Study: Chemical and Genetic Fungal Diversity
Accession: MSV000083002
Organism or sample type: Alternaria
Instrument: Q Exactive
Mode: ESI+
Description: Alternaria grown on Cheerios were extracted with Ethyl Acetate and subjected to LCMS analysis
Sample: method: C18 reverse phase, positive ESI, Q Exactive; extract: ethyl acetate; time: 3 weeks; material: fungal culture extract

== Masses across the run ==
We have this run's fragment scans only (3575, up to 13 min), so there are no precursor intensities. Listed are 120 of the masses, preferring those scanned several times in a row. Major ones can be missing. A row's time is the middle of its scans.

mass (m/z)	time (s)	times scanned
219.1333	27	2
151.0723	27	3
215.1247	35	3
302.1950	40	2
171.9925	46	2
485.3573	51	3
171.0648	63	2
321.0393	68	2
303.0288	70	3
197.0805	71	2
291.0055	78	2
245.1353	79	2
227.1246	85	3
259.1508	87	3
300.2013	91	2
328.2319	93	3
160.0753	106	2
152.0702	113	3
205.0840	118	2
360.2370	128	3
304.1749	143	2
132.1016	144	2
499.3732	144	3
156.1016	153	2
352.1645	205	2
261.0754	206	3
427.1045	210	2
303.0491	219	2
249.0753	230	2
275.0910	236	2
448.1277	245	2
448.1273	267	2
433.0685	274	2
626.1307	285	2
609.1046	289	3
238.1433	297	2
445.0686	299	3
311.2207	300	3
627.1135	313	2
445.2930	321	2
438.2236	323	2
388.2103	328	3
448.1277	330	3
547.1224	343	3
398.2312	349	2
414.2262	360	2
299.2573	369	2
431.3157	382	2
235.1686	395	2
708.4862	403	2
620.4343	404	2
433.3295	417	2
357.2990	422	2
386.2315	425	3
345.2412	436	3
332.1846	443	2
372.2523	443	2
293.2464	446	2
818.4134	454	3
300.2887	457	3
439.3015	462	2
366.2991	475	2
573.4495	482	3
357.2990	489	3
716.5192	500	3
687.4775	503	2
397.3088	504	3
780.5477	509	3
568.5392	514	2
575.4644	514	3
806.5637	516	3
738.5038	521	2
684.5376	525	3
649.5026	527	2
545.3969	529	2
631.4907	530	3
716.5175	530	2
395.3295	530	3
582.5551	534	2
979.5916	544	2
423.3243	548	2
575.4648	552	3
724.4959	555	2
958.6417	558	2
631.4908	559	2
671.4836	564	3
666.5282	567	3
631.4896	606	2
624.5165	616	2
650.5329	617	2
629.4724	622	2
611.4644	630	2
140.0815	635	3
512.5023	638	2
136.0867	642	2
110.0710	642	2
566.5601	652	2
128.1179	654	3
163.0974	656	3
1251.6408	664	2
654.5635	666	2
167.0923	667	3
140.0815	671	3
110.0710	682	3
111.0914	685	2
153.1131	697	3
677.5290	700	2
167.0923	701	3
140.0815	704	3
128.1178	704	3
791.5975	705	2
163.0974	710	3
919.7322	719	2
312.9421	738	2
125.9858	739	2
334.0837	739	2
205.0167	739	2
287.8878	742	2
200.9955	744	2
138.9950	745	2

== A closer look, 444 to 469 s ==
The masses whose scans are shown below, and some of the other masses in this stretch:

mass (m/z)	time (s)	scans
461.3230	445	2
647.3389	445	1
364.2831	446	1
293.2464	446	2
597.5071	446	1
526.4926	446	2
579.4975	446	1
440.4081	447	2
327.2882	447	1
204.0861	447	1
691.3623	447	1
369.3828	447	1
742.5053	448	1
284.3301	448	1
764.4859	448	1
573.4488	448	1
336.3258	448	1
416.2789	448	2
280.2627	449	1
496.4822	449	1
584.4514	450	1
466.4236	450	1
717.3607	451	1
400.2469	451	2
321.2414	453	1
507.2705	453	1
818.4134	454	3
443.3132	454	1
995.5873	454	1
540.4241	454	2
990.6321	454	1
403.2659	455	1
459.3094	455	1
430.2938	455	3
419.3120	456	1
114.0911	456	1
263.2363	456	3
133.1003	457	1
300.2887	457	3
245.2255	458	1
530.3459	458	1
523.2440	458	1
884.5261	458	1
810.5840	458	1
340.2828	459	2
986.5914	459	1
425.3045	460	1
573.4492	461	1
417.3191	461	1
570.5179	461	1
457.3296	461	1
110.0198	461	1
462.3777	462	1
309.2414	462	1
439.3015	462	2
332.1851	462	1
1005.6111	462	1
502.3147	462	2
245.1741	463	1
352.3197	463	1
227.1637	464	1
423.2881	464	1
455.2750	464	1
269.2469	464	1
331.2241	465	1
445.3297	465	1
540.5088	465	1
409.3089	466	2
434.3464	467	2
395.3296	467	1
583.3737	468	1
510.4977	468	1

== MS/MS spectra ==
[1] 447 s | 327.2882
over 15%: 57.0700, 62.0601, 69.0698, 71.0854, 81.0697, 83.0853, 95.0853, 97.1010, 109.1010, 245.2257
The ion is C20H39O3+.
Assigned peaks:
  57.0700 = C4H9+
  69.0698 = C5H9+
  71.0854 = C5H11+
  81.0697 = C6H9+
  83.0853 = C6H11+
  95.0853 = C7H11+
  97.1010 = C7H13+
  109.1010 = C8H13+
  245.2257 = C18H29+

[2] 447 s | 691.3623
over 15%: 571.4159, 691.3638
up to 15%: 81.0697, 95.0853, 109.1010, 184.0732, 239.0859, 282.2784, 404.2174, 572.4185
Small ions: 109.1010 C8H13+, 95.0853 C7H11+, 81.0697 C6H9+.

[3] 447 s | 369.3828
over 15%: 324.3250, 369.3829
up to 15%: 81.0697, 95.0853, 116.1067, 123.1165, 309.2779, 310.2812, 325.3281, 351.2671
[M+H]+ of C23H48N2O; probably Stearamidopropyl dimethylamine, CCCCCCCCCCCCCCCCCC(=O)NCCCN(C)C or a near isomer. Class: Fatty Acyls.
Assigned peaks:
  81.0697 = C6H9+
  95.0853 = C7H11+
  116.1067 = C6H14NO+
  123.1165 = C9H15+
  324.3250 = C21H42NO+ (C2H7N lost)
  369.3829 = precursor

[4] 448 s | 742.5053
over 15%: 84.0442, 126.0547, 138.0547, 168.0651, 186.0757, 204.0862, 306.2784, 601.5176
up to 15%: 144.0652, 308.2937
Small ions: 168.0651 C8H10NO3+, 144.0652 C6H10NO3+, 138.0547 C7H8NO2+, 126.0547 C6H8NO2+, 84.0442 C4H6NO+.

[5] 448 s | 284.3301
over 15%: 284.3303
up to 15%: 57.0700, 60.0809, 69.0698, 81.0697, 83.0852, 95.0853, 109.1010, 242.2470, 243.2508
The ion is C19H42N+.

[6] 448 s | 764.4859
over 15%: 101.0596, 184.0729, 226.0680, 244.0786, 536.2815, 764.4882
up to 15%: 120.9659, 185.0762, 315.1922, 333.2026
Small ions: 101.0596 C5H9O2+.

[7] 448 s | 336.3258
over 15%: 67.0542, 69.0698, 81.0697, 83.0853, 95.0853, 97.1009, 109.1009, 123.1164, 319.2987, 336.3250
Tentatively the lipid FA 22:2 amide (C22H41NO, [M+H]+).
Assigned peaks:
  67.0542 = C5H7+
  69.0698 = C5H9+
  81.0697 = C6H9+
  83.0853 = C6H11+
  95.0853 = C7H11+
  97.1009 = C7H13+
  109.1009 = C8H13+
  123.1164 = C9H15+
  319.2987 = C22H39O+ (NH3 lost)
  336.3250 = precursor

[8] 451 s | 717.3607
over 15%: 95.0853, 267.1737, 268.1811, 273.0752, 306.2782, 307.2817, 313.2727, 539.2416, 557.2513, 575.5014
Small ions: 95.0853 C7H11+. Formula candidates: C34H57N2O12S+ 0.13.

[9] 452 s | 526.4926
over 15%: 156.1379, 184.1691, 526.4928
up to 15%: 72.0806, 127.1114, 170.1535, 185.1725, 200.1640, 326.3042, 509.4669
Ion formula probably C31H64N3O3+. A better scan would help confirm this.
Assigned peaks:
  127.1114 = C8H15O+
  156.1379 = C9H18NO+
  170.1535 = C10H20NO+
  184.1691 = C11H22NO+
  200.1640 = C11H22NO2+
  326.3042 = C20H40NO2+
  509.4669 = C31H61N2O3+ (NH3 lost)
  526.4928 = precursor

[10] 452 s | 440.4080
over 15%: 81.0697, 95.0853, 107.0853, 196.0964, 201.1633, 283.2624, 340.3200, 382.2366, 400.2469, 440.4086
Ion formula probably C27H54NO3+.
Ranked candidates for C27H53NO3 [M+H]+:
  CCCCCCCCCCCCCCCC(=O)OCCN1C(C)(C)CC(O)CC1(C)C (in silico) 0.14
  something else 0.86
Assigned peaks:
  81.0697 = C6H9+
  95.0853 = C7H11+
  107.0853 = C8H11+
  201.1633 = C15H21+
  283.2624 = C18H35O2+
  340.3200 = C21H42NO2+
  440.4086 = precursor

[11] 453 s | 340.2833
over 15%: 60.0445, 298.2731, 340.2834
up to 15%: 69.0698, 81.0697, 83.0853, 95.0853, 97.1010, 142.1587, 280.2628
Ion C20H38NO3+, likely [M+H]+ of C20H37NO3; structure open. Class: Fatty Acyls.
Assigned peaks:
  60.0445 = C2H6NO+
  69.0698 = C5H9+
  81.0697 = C6H9+
  83.0853 = C6H11+
  95.0853 = C7H11+
  97.1010 = C7H13+
  142.1587 = C9H20N+
  280.2628 = C18H34NO+ (C2H4O2 lost)
  298.2731 = C18H36NO2+ (C2H2O lost)
  340.2834 = precursor

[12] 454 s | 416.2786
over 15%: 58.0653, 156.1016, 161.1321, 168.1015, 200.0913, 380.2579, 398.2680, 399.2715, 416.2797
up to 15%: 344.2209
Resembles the [M+H]+ spectrum of a known compound (CCC(C)c1c(O)c(C(=O)C2C3C(C)CC(C)CC3C=CC2C2(C)OC2C)c(O)n1C, m/z 430.2952); the precursor differs by -CH2. That gives C25H37NO4 ([M+H]+). Most simply one CH2 fewer (demethylated form or lower homolog), position undetermined. The scaffold is a hypothesis.
Assigned peaks:
  156.1016 = C8H14NO2+
  161.1321 = C12H17+
  168.1015 = C9H14NO2+
  200.0913 = C9H14NO4+
  344.2209 = C21H30NO3+ (C4H8O lost)
  380.2579 = C25H34NO2+ (2 H2O lost)
  398.2680 = C25H36NO3+ (H2O lost)
  416.2797 = precursor

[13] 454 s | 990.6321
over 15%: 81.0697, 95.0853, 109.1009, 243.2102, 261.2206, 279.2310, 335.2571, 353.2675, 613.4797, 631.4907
Small ions: 109.1009 C8H13+, 95.0853 C7H11+, 81.0697 C6H9+.

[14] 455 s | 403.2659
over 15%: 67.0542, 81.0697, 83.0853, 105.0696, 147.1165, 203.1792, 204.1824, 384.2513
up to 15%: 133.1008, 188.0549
Small ions: 147.1165 C11H15+, 133.1008 C10H13+, 105.0696 C8H9+, 83.0853 C6H11+, 81.0697 C6H9+, 67.0542 C5H7+.

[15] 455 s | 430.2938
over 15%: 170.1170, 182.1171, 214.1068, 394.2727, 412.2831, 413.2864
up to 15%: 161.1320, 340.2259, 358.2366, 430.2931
Level 2: C26H39NO4 | [M+H]+ | C(C)(CC)c1c(O)c(C(=O)C2C3C(C)CC(C)CC3C=CC2C2(C)OC2C)c(O)n1C.
Assigned peaks:
  161.1320 = C12H17+
  170.1170 = C9H16NO2+ (piece *c1c(O)c(C(C)CC)n(C)c1O)
  182.1171 = C10H16NO2+
  214.1068 = C10H16NO4+
  340.2259 = C22H30NO2+ (C4H10O2 lost)
  358.2366 = C22H32NO3+ (piece *C1C=CC2CC(C)CC(C)C2C1C(=O)c1c(O)c(C(C)CC)n(C)c1O)
  394.2727 = C26H36NO2+ (2 H2O lost)
  412.2831 = C26H38NO3+ (H2O lost)
  430.2931 = precursor

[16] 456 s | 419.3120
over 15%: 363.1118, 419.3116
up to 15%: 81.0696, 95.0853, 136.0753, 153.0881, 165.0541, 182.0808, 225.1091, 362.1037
Small ions: 136.0753 C8H10NO+, 95.0853 C7H11+, 81.0696 C6H9+.

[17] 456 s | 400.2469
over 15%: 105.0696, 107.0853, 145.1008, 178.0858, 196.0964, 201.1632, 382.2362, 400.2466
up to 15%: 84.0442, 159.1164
[M+H]+ of C24H33NO4. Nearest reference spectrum Altersetin, CC=CC=CC1C=CC2CC(C)CCC2C1(C)C(O)=C1C(=O)C(C(C)O)N=C1O; the fit is partial, so an isomer is as likely. The spectrum does not separate it from CC=CC=CC1C=CC2CC(C)CCC2C1(C)C(=O)c1c(O)[nH]c(C(C)O)c1O. (Organoheterocyclic compounds > Pyrrolines).
Assigned peaks:
  84.0442 = C4H6NO+
  105.0696 = C8H9+
  107.0853 = C8H11+
  145.1008 = C11H13+
  159.1164 = C12H15+
  178.0858 = C10H12NO2+
  196.0964 = C10H14NO3+
  201.1632 = C15H21+
  382.2362 = C24H32NO3+ (H2O lost)
  400.2466 = precursor

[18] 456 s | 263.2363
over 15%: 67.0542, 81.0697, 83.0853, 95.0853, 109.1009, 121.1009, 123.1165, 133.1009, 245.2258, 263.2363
The ion is C18H31O+. Class: Fatty Acyls.
Assigned peaks:
  67.0542 = C5H7+
  81.0697 = C6H9+
  83.0853 = C6H11+
  95.0853 = C7H11+
  109.1009 = C8H13+
  123.1165 = C9H15+
  133.1009 = C10H13+
  245.2258 = C18H29+ (H2O lost)
  263.2363 = precursor

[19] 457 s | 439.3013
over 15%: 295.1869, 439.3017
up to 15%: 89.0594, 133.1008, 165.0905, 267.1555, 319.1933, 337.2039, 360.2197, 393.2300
Ion C23H44NaO6+, likely [M+Na]+ of C23H44O6; structure open. A better scan would help confirm this.
Ranked candidates for C23H44O6 [M+Na]+:
  [2,2-bis(hydroxymethyl)-3-octanoyloxypropyl] decanoate, CCCCCCCCCC(=O)OCC(CO)(CO)COC(=O)CCCCCCC 0.17
  something else 0.83
Assigned peaks:
  133.1008 = C10H13+
  165.0905 = C10H13O2+
  267.1555 = C13H24NaO4+
  295.1869 = C15H28NaO4+
  439.3017 = precursor

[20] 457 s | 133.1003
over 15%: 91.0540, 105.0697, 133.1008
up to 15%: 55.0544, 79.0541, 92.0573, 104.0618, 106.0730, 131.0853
The ion is C10H13+. Possibly formed in the source.
Assigned peaks:
  91.0540 = C7H7+ (C3H6 lost)
  105.0697 = C8H9+ (C2H4 lost)
  133.1008 = precursor

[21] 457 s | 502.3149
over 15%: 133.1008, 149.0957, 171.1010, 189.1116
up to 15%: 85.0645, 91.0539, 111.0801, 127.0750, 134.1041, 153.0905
Level 3: C29H40O6 | [M+NH4]+ | CCCc1ccc(C2OC(C(O)CO)C3OC(c4ccc(CCC)cc4)OC(CCC)C3O2)cc1 or isomer. Belongs to Benzenoids / Benzene and substituted derivatives.
Assigned peaks:
  85.0645 = C5H9O+
  91.0539 = C7H7+
  133.1008 = C10H13+
  149.0957 = C10H13O+
  153.0905 = C9H13O2+
  171.1010 = C9H15O3+
  189.1116 = C9H17O4+

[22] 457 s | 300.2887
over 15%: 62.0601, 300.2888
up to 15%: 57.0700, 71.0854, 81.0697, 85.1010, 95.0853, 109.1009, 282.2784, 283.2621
[M+H]+ of Palmitoylethanolamide (C18H37NO2); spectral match. CCCCCCCCCCCCCCCC(=O)NCCO Chain isomers are possible. Class: Organic acids and derivatives / Carboximidic acids and derivatives.
Assigned peaks:
  57.0700 = C4H9+
  62.0601 = C2H8NO+
  71.0854 = C5H11+
  81.0697 = C6H9+
  85.1010 = C6H13+
  95.0853 = C7H11+
  109.1009 = C8H13+
  282.2784 = C18H36NO+ (H2O lost)
  283.2621 = C18H35O2+ (NH3 lost)
  300.2888 = precursor

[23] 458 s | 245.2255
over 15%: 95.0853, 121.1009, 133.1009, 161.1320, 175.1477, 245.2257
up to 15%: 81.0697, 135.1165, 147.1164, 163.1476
The ion is C18H29+.
Assigned peaks:
  81.0697 = C6H9+
  95.0853 = C7H11+
  133.1009 = C10H13+
  135.1165 = C10H15+
  147.1164 = C11H15+ (C7H14 lost)
  161.1320 = C12H17+ (C6H12 lost)
  163.1476 = C12H19+ (C6H10 lost)
  175.1477 = C13H19+ (C5H10 lost)
  245.2257 = precursor

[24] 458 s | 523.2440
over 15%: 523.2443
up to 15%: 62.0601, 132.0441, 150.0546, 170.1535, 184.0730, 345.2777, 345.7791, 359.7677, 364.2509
Appears at about the same time as scan 21, and together they fit one molecule, C29H40O6, as [M+NH4]+ there and [M+K]+ here. The ion is then C29H40KO6+.

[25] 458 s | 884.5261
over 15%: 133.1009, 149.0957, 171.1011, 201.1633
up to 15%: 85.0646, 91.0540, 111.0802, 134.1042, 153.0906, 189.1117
Ion C48H74N3O12+, likely [2M+NH4]+ of C24H35NO6; structure open. Another ion of the same compound would help confirm this.
Assigned peaks:
  85.0646 = C5H9O+
  91.0540 = C7H7+
  111.0802 = C7H11O+
  133.1009 = C10H13+
  149.0957 = C10H13O+
  153.0906 = C9H13O2+
  171.1011 = C9H15O3+
  189.1117 = C9H17O4+
  201.1633 = C15H21+

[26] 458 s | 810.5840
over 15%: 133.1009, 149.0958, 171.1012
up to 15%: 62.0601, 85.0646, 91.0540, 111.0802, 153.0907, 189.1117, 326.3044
Small ions: 171.1012 C9H15O3+, 153.0907 C9H13O2+, 149.0958 C10H13O+, 133.1009 C10H13+, 111.0802 C7H11O+, 91.0540 C7H7+, 85.0646 C5H9O+, 62.0601 C2H8NO+.

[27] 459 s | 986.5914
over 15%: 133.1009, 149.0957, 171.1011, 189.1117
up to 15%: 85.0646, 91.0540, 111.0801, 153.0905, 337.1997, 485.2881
Small ions: 171.1011 C9H15O3+, 149.0957 C10H13O+, 133.1009 C10H13+, 111.0801 C7H11O+, 91.0540 C7H7+, 85.0646 C5H9O+.

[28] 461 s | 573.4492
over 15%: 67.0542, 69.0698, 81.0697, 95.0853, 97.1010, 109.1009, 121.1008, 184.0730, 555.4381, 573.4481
The ion is best explained as C36H61O5+.
Assigned peaks:
  67.0542 = C5H7+
  69.0698 = C5H9+
  81.0697 = C6H9+
  95.0853 = C7H11+
  97.1010 = C7H13+
  109.1009 = C8H13+
  555.4381 = C36H59O4+ (H2O lost)
  573.4481 = precursor

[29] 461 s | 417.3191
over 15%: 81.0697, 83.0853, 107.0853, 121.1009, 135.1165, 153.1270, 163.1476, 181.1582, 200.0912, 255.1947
Appears at about the same time as scan 19, and together they fit one molecule, C23H44O6, as [M+Na]+ there and [M+H]+ here. So this ion is probably C23H45O6+.
Ranked candidates for C23H44O6 [M+H]+:
  bis(6-hydroxyhexyl) undecanedioate, O=C(CCCCCCCCCC(=O)OCCCCCCO)OCCCCCCO 0.15
  bis(2-butoxyethyl) undecanedioate, CCCCOCCOC(=O)CCCCCCCCCC(=O)OCCOCCCC 0.08
  CCCCCCC(O)CC=CCCCCCCCC(=O)OCC(CO)(CO)CO 0.05
  something else 0.72
Assigned peaks:
  81.0697 = C6H9+
  83.0853 = C6H11+
  107.0853 = C8H11+
  135.1165 = C10H15+
  153.1270 = C10H17O+
  163.1476 = C12H19+
  181.1582 = C12H21O+
  255.1947 = C15H27O3+

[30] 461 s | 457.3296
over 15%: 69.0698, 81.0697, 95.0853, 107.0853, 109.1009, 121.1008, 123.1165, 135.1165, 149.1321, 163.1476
Small ions: 163.1476 C12H19+, 149.1321 C11H17+, 135.1165 C10H15+, 123.1165 C9H15+, 109.1009 C8H13+, 107.0853 C8H11+, 95.0853 C7H11+, 81.0697 C6H9+, 69.0698 C5H9+.

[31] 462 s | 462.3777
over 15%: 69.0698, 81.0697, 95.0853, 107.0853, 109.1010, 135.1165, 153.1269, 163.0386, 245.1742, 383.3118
Small ions: 153.1269 C10H17O+, 135.1165 C10H15+, 109.1010 C8H13+, 107.0853 C8H11+, 95.0853 C7H11+, 81.0697 C6H9+, 69.0698 C5H9+.

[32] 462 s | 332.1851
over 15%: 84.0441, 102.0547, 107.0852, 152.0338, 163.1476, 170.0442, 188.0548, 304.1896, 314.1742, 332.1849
The ion is C19H26NO4+.
Assigned peaks:
  84.0441 = C4H6NO+
  102.0547 = C4H8NO2+
  107.0852 = C8H11+
  152.0338 = C7H6NO3+
  163.1476 = C12H19+
  170.0442 = C7H8NO4+
  304.1896 = C18H26NO3+ (CO lost)
  314.1742 = C19H24NO3+ (H2O lost)
  332.1849 = precursor

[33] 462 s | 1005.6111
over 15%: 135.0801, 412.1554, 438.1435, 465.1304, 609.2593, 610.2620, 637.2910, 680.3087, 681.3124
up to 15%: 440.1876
Small ions: 135.0801 C9H11O+.

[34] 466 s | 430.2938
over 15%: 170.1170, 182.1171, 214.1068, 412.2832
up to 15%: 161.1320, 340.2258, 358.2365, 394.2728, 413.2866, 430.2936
[M+H]+ of C26H39NO4; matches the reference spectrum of C1(C2(C)OC2C)C=CC2CC(C)CC(C)C2C1C(=O)c1c(O)c(C(C)CC)n(C)c1O.
Assigned peaks:
  161.1320 = C12H17+
  170.1170 = C9H16NO2+ (piece *c1c(O)c(C(C)CC)n(C)c1O)
  182.1171 = C10H16NO2+
  214.1068 = C10H16NO4+
  340.2258 = C22H30NO2+ (C4H10O2 lost)
  358.2365 = C22H32NO3+ (piece *C1C=CC2CC(C)CC(C)C2C1C(=O)c1c(O)c(C(C)CC)n(C)c1O)
  394.2728 = C26H36NO2+ (2 H2O lost)
  412.2832 = C26H38NO3+ (H2O lost)
  430.2936 = precursor

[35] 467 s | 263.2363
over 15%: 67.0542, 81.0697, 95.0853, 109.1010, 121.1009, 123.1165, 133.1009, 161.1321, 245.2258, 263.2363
The ion is C18H31O+. Class: Fatty Acyls.
Assigned peaks:
  67.0542 = C5H7+
  81.0697 = C6H9+
  95.0853 = C7H11+
  109.1010 = C8H13+
  123.1165 = C9H15+
  133.1009 = C10H13+
  161.1321 = C12H17+
  245.2258 = C18H29+ (H2O lost)
  263.2363 = precursor

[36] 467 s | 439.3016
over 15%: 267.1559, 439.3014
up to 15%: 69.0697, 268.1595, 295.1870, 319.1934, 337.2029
Ion C23H44NaO6+, likely [M+Na]+ of C23H44O6; structure open.
Ranked candidates for C23H44O6 [M+Na]+:
  [2,2-bis(hydroxymethyl)-3-octanoyloxypropyl] decanoate, CCCCCCCCCC(=O)OCC(CO)(CO)COC(=O)CCCCCCC 0.21
  something else 0.79
Assigned peaks:
  267.1559 = C13H24NaO4+
  295.1870 = C15H28NaO4+
  439.3014 = precursor

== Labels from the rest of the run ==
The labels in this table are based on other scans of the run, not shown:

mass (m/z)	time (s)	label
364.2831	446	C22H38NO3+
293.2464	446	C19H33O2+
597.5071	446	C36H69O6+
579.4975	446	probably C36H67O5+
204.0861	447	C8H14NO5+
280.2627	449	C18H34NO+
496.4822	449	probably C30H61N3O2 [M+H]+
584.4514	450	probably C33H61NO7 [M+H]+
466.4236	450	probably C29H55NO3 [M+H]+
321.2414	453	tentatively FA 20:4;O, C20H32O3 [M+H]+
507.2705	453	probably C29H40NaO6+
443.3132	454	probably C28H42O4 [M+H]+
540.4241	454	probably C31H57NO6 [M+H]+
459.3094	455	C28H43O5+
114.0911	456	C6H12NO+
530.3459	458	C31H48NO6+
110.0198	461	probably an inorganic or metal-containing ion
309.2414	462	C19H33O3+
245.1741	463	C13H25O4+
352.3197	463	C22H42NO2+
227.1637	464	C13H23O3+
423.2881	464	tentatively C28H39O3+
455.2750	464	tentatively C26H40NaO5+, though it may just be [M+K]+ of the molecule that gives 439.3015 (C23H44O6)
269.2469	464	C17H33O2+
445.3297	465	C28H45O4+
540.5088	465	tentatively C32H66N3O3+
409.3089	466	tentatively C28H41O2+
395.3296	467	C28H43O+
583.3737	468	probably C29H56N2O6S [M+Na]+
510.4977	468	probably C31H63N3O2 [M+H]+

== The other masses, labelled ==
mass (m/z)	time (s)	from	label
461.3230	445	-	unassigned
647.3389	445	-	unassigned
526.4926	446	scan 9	tentatively C31H64N3O3+
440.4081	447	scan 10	tentatively C27H54NO3+
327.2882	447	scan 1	C20H39O3+
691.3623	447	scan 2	unassigned
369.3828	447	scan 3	likely Stearamidopropyl dimethylamine or an isomer, C23H48N2O [M+H]+, usually a lab contaminant
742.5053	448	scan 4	unassigned
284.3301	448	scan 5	probably C19H42N+
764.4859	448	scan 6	unassigned
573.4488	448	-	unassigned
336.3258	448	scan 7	tentatively FA 22:2 amide, C22H41NO [M+H]+, usually a lab contaminant
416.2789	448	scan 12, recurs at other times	probably C25H37NO4 [M+H]+ (perhaps background, or a peak's tail)
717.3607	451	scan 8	unassigned
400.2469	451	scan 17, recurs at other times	tentatively Altersetin or an isomer, C24H33NO4 [M+H]+ (perhaps background, or a peak's tail)
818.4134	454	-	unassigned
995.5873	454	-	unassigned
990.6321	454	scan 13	unassigned
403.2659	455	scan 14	unassigned
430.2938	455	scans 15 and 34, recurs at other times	putatively CCC(C)c1c(O)c(C(=O)C2C3C(C)CC(C)CC3C=CC2C2(C)OC2C)c(O)n1C, C26H39NO4 [M+H]+ (perhaps background, or a peak's tail)
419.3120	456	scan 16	unassigned
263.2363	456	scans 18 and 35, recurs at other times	C18H31O+ (perhaps background, or a peak's tail)
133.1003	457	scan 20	C10H13+
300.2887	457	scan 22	putatively Palmitoylethanolamide or an isomer, C18H37NO2 [M+H]+
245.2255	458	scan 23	C18H29+
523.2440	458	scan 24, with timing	probably [M+K]+ of the molecule that gives 502.3147 (C29H40O6)
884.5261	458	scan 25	probably C24H35NO6 [2M+NH4]+
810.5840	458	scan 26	unassigned
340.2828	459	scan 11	probably C20H37NO3 [M+H]+
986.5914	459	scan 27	unassigned
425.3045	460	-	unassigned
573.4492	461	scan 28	C36H61O5+
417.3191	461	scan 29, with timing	probably [M+H]+ of the molecule that gives 439.3015 (C23H44O6)
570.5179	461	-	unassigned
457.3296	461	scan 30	unassigned
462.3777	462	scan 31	unassigned
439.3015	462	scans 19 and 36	probably C23H44O6 [M+Na]+
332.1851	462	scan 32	C19H26NO4+
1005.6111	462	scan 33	unassigned
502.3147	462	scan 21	tentatively CCCc1ccc(C2OC(C(O)CO)C3OC(c4ccc(CCC)cc4)OC(CCC)C3O2)cc1 or an isomer, C29H40O6 [M+NH4]+
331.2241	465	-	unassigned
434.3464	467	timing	probably [M+NH4]+ of the molecule that gives 439.3015 (C23H44O6)

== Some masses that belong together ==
- At 462 s, 3 masses probably come from one molecule, C23H44O6: 439.3015 [M+Na]+, 417.3191 [M+H]+ and 434.3464 [M+NH4]+.
- At 462 s, 2 masses probably come from one molecule, tentatively CCCc1ccc(C2OC(C(O)CO)C3OC(c4ccc(CCC)cc4)OC(CCC)C3O2)cc1 or an isomer (C29H40O6): 502.3147 [M+NH4]+ and 523.2440 [M+K]+.